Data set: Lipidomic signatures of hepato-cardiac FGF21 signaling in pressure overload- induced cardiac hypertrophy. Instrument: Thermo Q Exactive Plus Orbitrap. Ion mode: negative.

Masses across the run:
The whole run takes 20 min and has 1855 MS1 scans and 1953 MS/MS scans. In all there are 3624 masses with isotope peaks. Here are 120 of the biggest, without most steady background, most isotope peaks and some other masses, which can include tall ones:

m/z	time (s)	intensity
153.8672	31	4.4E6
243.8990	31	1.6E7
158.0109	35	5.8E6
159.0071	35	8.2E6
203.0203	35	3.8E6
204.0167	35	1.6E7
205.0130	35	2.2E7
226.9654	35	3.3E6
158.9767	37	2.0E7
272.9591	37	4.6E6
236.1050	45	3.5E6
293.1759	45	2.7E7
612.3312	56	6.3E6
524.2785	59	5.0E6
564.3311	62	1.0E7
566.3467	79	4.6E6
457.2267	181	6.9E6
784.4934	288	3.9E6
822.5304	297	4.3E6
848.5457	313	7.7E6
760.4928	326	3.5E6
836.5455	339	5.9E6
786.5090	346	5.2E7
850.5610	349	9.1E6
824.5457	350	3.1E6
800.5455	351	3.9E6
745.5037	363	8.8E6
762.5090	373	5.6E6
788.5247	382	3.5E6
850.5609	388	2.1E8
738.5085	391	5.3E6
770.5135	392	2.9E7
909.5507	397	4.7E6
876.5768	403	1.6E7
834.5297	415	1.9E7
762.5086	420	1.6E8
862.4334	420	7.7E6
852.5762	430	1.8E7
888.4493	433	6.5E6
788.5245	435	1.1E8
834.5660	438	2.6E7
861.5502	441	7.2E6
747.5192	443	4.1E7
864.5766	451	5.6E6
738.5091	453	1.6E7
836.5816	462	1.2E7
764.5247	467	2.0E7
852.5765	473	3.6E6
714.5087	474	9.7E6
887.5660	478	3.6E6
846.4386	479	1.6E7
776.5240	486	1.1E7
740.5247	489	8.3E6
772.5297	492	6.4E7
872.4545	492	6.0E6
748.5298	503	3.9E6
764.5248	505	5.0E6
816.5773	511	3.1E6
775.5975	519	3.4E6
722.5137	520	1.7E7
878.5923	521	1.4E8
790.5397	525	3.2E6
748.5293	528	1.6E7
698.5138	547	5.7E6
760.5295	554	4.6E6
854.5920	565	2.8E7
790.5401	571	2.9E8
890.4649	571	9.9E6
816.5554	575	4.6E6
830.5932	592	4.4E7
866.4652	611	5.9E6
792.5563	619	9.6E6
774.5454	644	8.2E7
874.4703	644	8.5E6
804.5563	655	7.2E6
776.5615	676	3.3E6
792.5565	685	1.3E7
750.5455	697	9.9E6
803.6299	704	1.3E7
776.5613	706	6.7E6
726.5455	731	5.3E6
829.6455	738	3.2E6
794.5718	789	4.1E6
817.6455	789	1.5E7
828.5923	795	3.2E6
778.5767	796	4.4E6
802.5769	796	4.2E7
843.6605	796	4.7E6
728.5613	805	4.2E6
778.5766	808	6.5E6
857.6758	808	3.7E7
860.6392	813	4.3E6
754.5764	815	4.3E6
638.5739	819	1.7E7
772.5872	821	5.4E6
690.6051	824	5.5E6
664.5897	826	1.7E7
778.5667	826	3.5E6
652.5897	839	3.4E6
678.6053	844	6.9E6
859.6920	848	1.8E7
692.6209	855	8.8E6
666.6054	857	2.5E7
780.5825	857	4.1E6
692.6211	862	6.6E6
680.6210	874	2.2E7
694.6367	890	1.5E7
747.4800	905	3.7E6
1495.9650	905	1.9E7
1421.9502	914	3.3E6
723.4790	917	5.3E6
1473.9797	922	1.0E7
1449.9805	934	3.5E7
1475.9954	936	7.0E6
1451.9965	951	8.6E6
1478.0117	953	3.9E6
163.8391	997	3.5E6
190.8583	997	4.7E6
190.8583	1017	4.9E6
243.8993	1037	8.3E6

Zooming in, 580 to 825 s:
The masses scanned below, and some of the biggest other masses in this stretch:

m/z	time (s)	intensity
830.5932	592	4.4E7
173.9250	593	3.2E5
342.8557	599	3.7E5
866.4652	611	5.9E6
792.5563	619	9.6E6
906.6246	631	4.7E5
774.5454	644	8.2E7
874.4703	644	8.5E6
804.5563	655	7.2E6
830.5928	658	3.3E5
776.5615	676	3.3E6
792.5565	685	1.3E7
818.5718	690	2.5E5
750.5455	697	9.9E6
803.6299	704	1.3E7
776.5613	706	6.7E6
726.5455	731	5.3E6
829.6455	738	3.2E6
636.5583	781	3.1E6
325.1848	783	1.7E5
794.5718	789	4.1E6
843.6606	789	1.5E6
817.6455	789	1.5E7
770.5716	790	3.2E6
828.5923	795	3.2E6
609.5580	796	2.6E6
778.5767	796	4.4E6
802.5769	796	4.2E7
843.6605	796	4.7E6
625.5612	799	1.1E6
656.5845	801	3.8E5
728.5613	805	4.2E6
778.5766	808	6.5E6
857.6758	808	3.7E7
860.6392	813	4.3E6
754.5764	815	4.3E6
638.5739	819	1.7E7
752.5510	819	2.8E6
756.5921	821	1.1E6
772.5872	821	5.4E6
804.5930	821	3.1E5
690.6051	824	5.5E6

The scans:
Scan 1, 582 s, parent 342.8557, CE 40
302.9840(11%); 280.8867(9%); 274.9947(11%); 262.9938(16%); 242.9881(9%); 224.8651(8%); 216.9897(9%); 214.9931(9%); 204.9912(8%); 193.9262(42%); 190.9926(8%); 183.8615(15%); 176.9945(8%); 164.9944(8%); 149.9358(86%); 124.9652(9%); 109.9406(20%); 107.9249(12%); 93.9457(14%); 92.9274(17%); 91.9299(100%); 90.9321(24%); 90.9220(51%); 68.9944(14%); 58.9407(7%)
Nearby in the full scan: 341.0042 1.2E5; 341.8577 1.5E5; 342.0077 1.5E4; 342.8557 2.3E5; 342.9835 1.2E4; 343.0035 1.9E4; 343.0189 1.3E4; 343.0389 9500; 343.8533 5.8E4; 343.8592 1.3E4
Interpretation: Reads as inorganic or metal-containing ion.

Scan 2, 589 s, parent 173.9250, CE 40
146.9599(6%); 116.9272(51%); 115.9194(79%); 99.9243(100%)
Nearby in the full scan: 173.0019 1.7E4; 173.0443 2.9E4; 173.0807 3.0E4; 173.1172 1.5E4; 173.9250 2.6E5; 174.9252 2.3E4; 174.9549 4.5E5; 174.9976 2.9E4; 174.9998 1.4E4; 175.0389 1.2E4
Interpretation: Reads as metal adduct ion.

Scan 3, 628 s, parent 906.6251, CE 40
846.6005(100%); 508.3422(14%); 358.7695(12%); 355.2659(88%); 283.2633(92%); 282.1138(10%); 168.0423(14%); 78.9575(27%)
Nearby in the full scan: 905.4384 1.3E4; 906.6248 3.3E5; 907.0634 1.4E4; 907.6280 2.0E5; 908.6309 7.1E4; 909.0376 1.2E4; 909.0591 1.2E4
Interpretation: Ion C51H89NO10P-, likely [M+HCOO]- of C50H88NO8P; structure open. Class: Glycerophospholipids.
Assigned peaks: 846.6005 C49H85NO8P- (C2H4O2 lost); 508.3422 C32H46NO4-; 283.2633 C18H35O2-; 282.1138 C17H16NO3-; 168.0423 C4H11NO4P-

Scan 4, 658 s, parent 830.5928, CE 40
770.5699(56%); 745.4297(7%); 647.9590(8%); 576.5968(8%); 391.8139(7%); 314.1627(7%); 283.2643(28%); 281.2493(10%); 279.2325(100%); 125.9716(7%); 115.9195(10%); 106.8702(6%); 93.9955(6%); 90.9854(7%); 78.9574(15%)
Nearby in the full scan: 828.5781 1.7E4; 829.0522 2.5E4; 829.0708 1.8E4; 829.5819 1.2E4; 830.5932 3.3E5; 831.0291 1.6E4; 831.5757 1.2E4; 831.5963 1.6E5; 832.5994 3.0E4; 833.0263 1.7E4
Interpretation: Lipid: PC 36:2 (C44H84NO8P, [M+HCOO]-). Only the total of carbons and double bonds is known.
Assigned peaks: 770.5699 C43H81NO8P- (C2H4O2 lost); 283.2643 C18H35O2-; 279.2325 C18H31O2-

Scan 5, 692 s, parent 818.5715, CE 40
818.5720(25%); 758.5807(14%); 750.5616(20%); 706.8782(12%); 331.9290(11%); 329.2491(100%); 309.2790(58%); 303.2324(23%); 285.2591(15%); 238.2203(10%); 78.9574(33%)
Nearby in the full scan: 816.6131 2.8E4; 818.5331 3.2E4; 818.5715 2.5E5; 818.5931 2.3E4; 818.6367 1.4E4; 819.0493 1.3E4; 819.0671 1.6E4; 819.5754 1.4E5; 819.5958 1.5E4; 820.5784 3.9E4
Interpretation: Ion C47H81NO8P-, likely [M-H]- of C47H82NO8P; structure open. Class: Glycerophospholipids.
Assigned peaks: 818.5720 C47H81NO8P- precursor; 329.2491 C22H33O2-; 309.2790 C20H37O2-; 303.2324 C20H31O2-; 285.2591 C21H33-

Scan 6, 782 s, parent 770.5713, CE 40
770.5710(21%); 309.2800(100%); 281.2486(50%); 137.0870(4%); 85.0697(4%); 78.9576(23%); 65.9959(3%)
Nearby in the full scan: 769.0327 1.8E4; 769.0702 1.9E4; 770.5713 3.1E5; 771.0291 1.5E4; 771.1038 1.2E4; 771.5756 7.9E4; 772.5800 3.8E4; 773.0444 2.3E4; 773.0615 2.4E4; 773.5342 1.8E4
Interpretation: Ion C43H81NO8P-, likely [M-H]- of C43H82NO8P; structure open. Class: Glycerophospholipids.
Assigned peaks: 770.5710 C43H81NO8P- precursor; 309.2800 C20H37O2-; 281.2486 C18H33O2-

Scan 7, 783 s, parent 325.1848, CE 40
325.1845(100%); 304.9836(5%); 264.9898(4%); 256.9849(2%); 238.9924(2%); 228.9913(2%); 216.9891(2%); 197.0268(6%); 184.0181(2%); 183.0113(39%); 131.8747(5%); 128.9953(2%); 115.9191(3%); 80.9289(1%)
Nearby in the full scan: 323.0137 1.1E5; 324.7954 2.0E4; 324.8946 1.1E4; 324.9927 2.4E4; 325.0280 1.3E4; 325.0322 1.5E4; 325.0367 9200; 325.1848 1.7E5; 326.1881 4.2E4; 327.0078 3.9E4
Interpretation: Ion C18H29O3S-, likely [M-H]- of C18H30O3S; structure open. Class: Benzene and substituted derivatives.
Assigned peaks: 325.1845 C18H29O3S- precursor; 197.0268 C9H9O3S- (C9H20 lost); 183.0113 C8H7O3S- (C10H22 lost)
Possible structures for C18H30O3S [M-H]- (probability): 4-dodecan-3-ylbenzenesulfonic acid, CCCCCCCCCC(CC)c1ccc(S(=O)(=O)O)cc1: 0.14; 4-dodecan-6-ylbenzenesulfonic acid, CCCCCCC(CCCCC)c1ccc(S(=O)(=O)O)cc1: 0.07; 3-dodecan-3-ylbenzenesulfonic acid, CCCCCCCCCC(CC)c1cccc(S(=O)(=O)O)c1: 0.05; 4-dodecan-2-ylbenzenesulfonic acid, CCCCCCCCCCC(C)c1ccc(S(=O)(=O)O)cc1: 0.05; something else: 0.69

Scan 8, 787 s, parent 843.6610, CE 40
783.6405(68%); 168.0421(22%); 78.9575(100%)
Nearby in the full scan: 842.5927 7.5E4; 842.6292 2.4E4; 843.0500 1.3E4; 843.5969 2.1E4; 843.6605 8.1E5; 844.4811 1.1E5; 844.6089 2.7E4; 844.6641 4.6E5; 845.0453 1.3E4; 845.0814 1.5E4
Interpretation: Level 3: SM 41:2;O2 | C46H91N2O6P | [M+HCOO]-. Only the total of carbons and double bonds is known.
Assigned peaks: 168.0421 C4H11NO4P-

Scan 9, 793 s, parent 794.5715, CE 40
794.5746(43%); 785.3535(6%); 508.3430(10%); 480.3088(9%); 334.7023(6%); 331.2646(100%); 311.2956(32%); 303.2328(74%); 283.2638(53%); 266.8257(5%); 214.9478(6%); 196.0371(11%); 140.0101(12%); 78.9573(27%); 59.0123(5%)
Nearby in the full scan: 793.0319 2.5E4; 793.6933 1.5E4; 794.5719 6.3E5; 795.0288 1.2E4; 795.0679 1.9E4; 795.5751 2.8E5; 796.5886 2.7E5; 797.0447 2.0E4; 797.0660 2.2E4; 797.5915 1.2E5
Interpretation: Level 3: PE 40:4 | C45H82NO8P | [M-H]-.
Assigned peaks: 794.5746 C45H81NO8P- precursor; 480.3088 C23H47NO7P-; 331.2646 C22H35O2-; 311.2956 C20H39O2-; 303.2328 C20H31O2-; 283.2638 C18H35O2-; 196.0371 C5H11NO5P-

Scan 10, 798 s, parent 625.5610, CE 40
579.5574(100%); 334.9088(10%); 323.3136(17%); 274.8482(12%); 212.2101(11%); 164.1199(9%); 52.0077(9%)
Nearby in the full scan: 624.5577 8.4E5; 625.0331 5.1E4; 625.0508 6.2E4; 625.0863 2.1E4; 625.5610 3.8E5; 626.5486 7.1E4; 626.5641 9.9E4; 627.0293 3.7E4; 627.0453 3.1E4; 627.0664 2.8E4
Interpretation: Ion formula C38H74NO5-; adduct and structure open. Class: Sphingolipids. What was isolated is the M+1 isotope of that ion.

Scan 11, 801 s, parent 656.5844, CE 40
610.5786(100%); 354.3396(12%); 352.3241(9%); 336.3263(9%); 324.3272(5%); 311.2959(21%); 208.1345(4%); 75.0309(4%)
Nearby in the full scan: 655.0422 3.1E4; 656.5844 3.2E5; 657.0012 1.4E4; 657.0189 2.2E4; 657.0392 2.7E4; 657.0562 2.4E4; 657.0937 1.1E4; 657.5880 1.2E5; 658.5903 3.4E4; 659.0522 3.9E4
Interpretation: Ion formula C39H78NO6-; adduct and structure open. Class: Sphingolipids.
Assigned peaks: 610.5786 C38H76NO4- (CH2O2 lost); 336.3263 C22H42NO-; 324.3272 C21H42NO-; 311.2959 C20H39O2-; 208.1345 C12H18NO2-

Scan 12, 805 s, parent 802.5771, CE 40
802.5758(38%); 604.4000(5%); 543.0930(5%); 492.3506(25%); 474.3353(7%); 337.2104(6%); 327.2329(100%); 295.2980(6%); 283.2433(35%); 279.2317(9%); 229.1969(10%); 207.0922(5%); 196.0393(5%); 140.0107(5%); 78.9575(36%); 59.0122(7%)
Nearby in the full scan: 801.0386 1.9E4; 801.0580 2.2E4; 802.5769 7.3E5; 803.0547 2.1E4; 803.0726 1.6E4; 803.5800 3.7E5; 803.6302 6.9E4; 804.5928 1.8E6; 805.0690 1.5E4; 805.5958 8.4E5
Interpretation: Ion C47H81NO7P-, likely [M-H]- of C47H82NO7P; structure open. Class: Glycerophospholipids.
Assigned peaks: 802.5758 C47H81NO7P- precursor; 474.3353 C25H49NO5P-; 327.2329 C22H31O2-; 283.2433 C21H31-; 279.2317 C18H31O2-; 140.0107 C2H7NO4P-

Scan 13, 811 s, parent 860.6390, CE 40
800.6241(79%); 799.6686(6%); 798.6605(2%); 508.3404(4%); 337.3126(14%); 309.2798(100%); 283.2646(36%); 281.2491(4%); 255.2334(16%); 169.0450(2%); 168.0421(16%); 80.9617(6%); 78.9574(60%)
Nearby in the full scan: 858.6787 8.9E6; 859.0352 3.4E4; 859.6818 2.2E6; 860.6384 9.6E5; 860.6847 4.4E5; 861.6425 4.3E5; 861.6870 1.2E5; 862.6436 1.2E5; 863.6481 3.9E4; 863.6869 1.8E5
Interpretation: Ion C47H91NO10P-, likely [M+HCOO]- of C46H90NO8P; structure open. Class: Glycerophospholipids.
Assigned peaks: 309.2798 C20H37O2-; 283.2646 C18H35O2-; 255.2334 C16H31O2-; 168.0421 C4H11NO4P-

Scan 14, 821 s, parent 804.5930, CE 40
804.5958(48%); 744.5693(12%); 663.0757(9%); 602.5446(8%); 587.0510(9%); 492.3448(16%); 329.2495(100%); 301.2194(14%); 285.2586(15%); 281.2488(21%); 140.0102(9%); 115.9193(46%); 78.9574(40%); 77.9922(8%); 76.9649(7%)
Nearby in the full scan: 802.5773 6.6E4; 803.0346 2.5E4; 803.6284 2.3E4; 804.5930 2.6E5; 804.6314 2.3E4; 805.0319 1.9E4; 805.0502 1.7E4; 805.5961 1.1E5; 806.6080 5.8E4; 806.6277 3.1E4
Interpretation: Ion formula C47H83NO7P-; adduct and structure open. Class: Glycerophospholipids.
Assigned peaks: 804.5958 C47H83NO7P- precursor; 744.5693 C45H79NO5P- (C2H4O2 lost); 492.3448 C25H51NO6P-; 285.2586 C21H33-; 281.2488 C18H33O2-

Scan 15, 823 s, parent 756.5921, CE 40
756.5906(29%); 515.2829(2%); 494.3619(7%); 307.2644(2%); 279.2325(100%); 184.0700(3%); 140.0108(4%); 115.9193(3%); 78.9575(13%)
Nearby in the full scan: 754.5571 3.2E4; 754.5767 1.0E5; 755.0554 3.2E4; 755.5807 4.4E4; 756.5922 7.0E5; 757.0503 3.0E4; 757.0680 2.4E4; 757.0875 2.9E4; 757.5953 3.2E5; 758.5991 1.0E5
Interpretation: Ion C43H83NO7P-, likely [M-H]- of C43H84NO7P; structure open. Class: Glycerophospholipids.
Assigned peaks: 756.5906 C43H83NO7P- precursor; 494.3619 C25H53NO6P-; 279.2325 C18H31O2-

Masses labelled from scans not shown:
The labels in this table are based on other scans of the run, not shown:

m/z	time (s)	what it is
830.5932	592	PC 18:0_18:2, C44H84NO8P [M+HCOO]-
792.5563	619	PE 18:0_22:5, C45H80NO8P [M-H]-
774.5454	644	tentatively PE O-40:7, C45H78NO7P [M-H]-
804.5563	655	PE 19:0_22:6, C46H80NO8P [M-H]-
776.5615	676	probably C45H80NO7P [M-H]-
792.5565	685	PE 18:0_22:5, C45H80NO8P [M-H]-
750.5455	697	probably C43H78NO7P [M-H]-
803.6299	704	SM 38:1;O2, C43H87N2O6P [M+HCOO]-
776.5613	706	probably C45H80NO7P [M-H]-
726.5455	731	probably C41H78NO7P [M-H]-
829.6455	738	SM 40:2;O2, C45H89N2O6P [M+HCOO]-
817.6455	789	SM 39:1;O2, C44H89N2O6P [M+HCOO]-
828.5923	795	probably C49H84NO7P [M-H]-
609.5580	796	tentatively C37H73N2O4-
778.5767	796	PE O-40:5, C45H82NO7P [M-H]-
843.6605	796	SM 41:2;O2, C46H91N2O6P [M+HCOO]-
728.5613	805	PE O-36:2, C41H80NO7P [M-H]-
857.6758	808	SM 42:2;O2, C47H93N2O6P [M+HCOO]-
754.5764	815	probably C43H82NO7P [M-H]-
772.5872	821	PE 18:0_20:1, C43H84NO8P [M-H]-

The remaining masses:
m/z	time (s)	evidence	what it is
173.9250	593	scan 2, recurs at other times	probably a metal adduct ion (perhaps background, or a peak's tail)
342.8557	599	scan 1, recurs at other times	probably an inorganic or metal-containing ion (perhaps background, or a peak's tail)
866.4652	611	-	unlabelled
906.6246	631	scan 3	probably C50H88NO8P [M+HCOO]-
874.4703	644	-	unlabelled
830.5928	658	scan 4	PC 36:2, C44H84NO8P [M+HCOO]-
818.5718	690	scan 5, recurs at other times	probably C47H82NO8P [M-H]- (perhaps background, or a peak's tail)
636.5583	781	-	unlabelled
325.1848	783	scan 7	probably C18H30O3S [M-H]-
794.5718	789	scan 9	PE 40:4, C45H82NO8P [M-H]-
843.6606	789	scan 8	SM 41:2;O2, C46H91N2O6P [M+HCOO]-
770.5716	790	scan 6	probably C43H82NO8P [M-H]-
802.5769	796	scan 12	probably C47H82NO7P [M-H]-
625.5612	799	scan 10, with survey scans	probably an isotope peak of 624.5579
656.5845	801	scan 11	C39H78NO6-
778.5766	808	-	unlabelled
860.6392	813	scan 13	probably C46H90NO8P [M+HCOO]-
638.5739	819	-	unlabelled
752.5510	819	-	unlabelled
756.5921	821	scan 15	probably C43H84NO7P [M-H]-
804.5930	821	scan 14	C47H83NO7P-
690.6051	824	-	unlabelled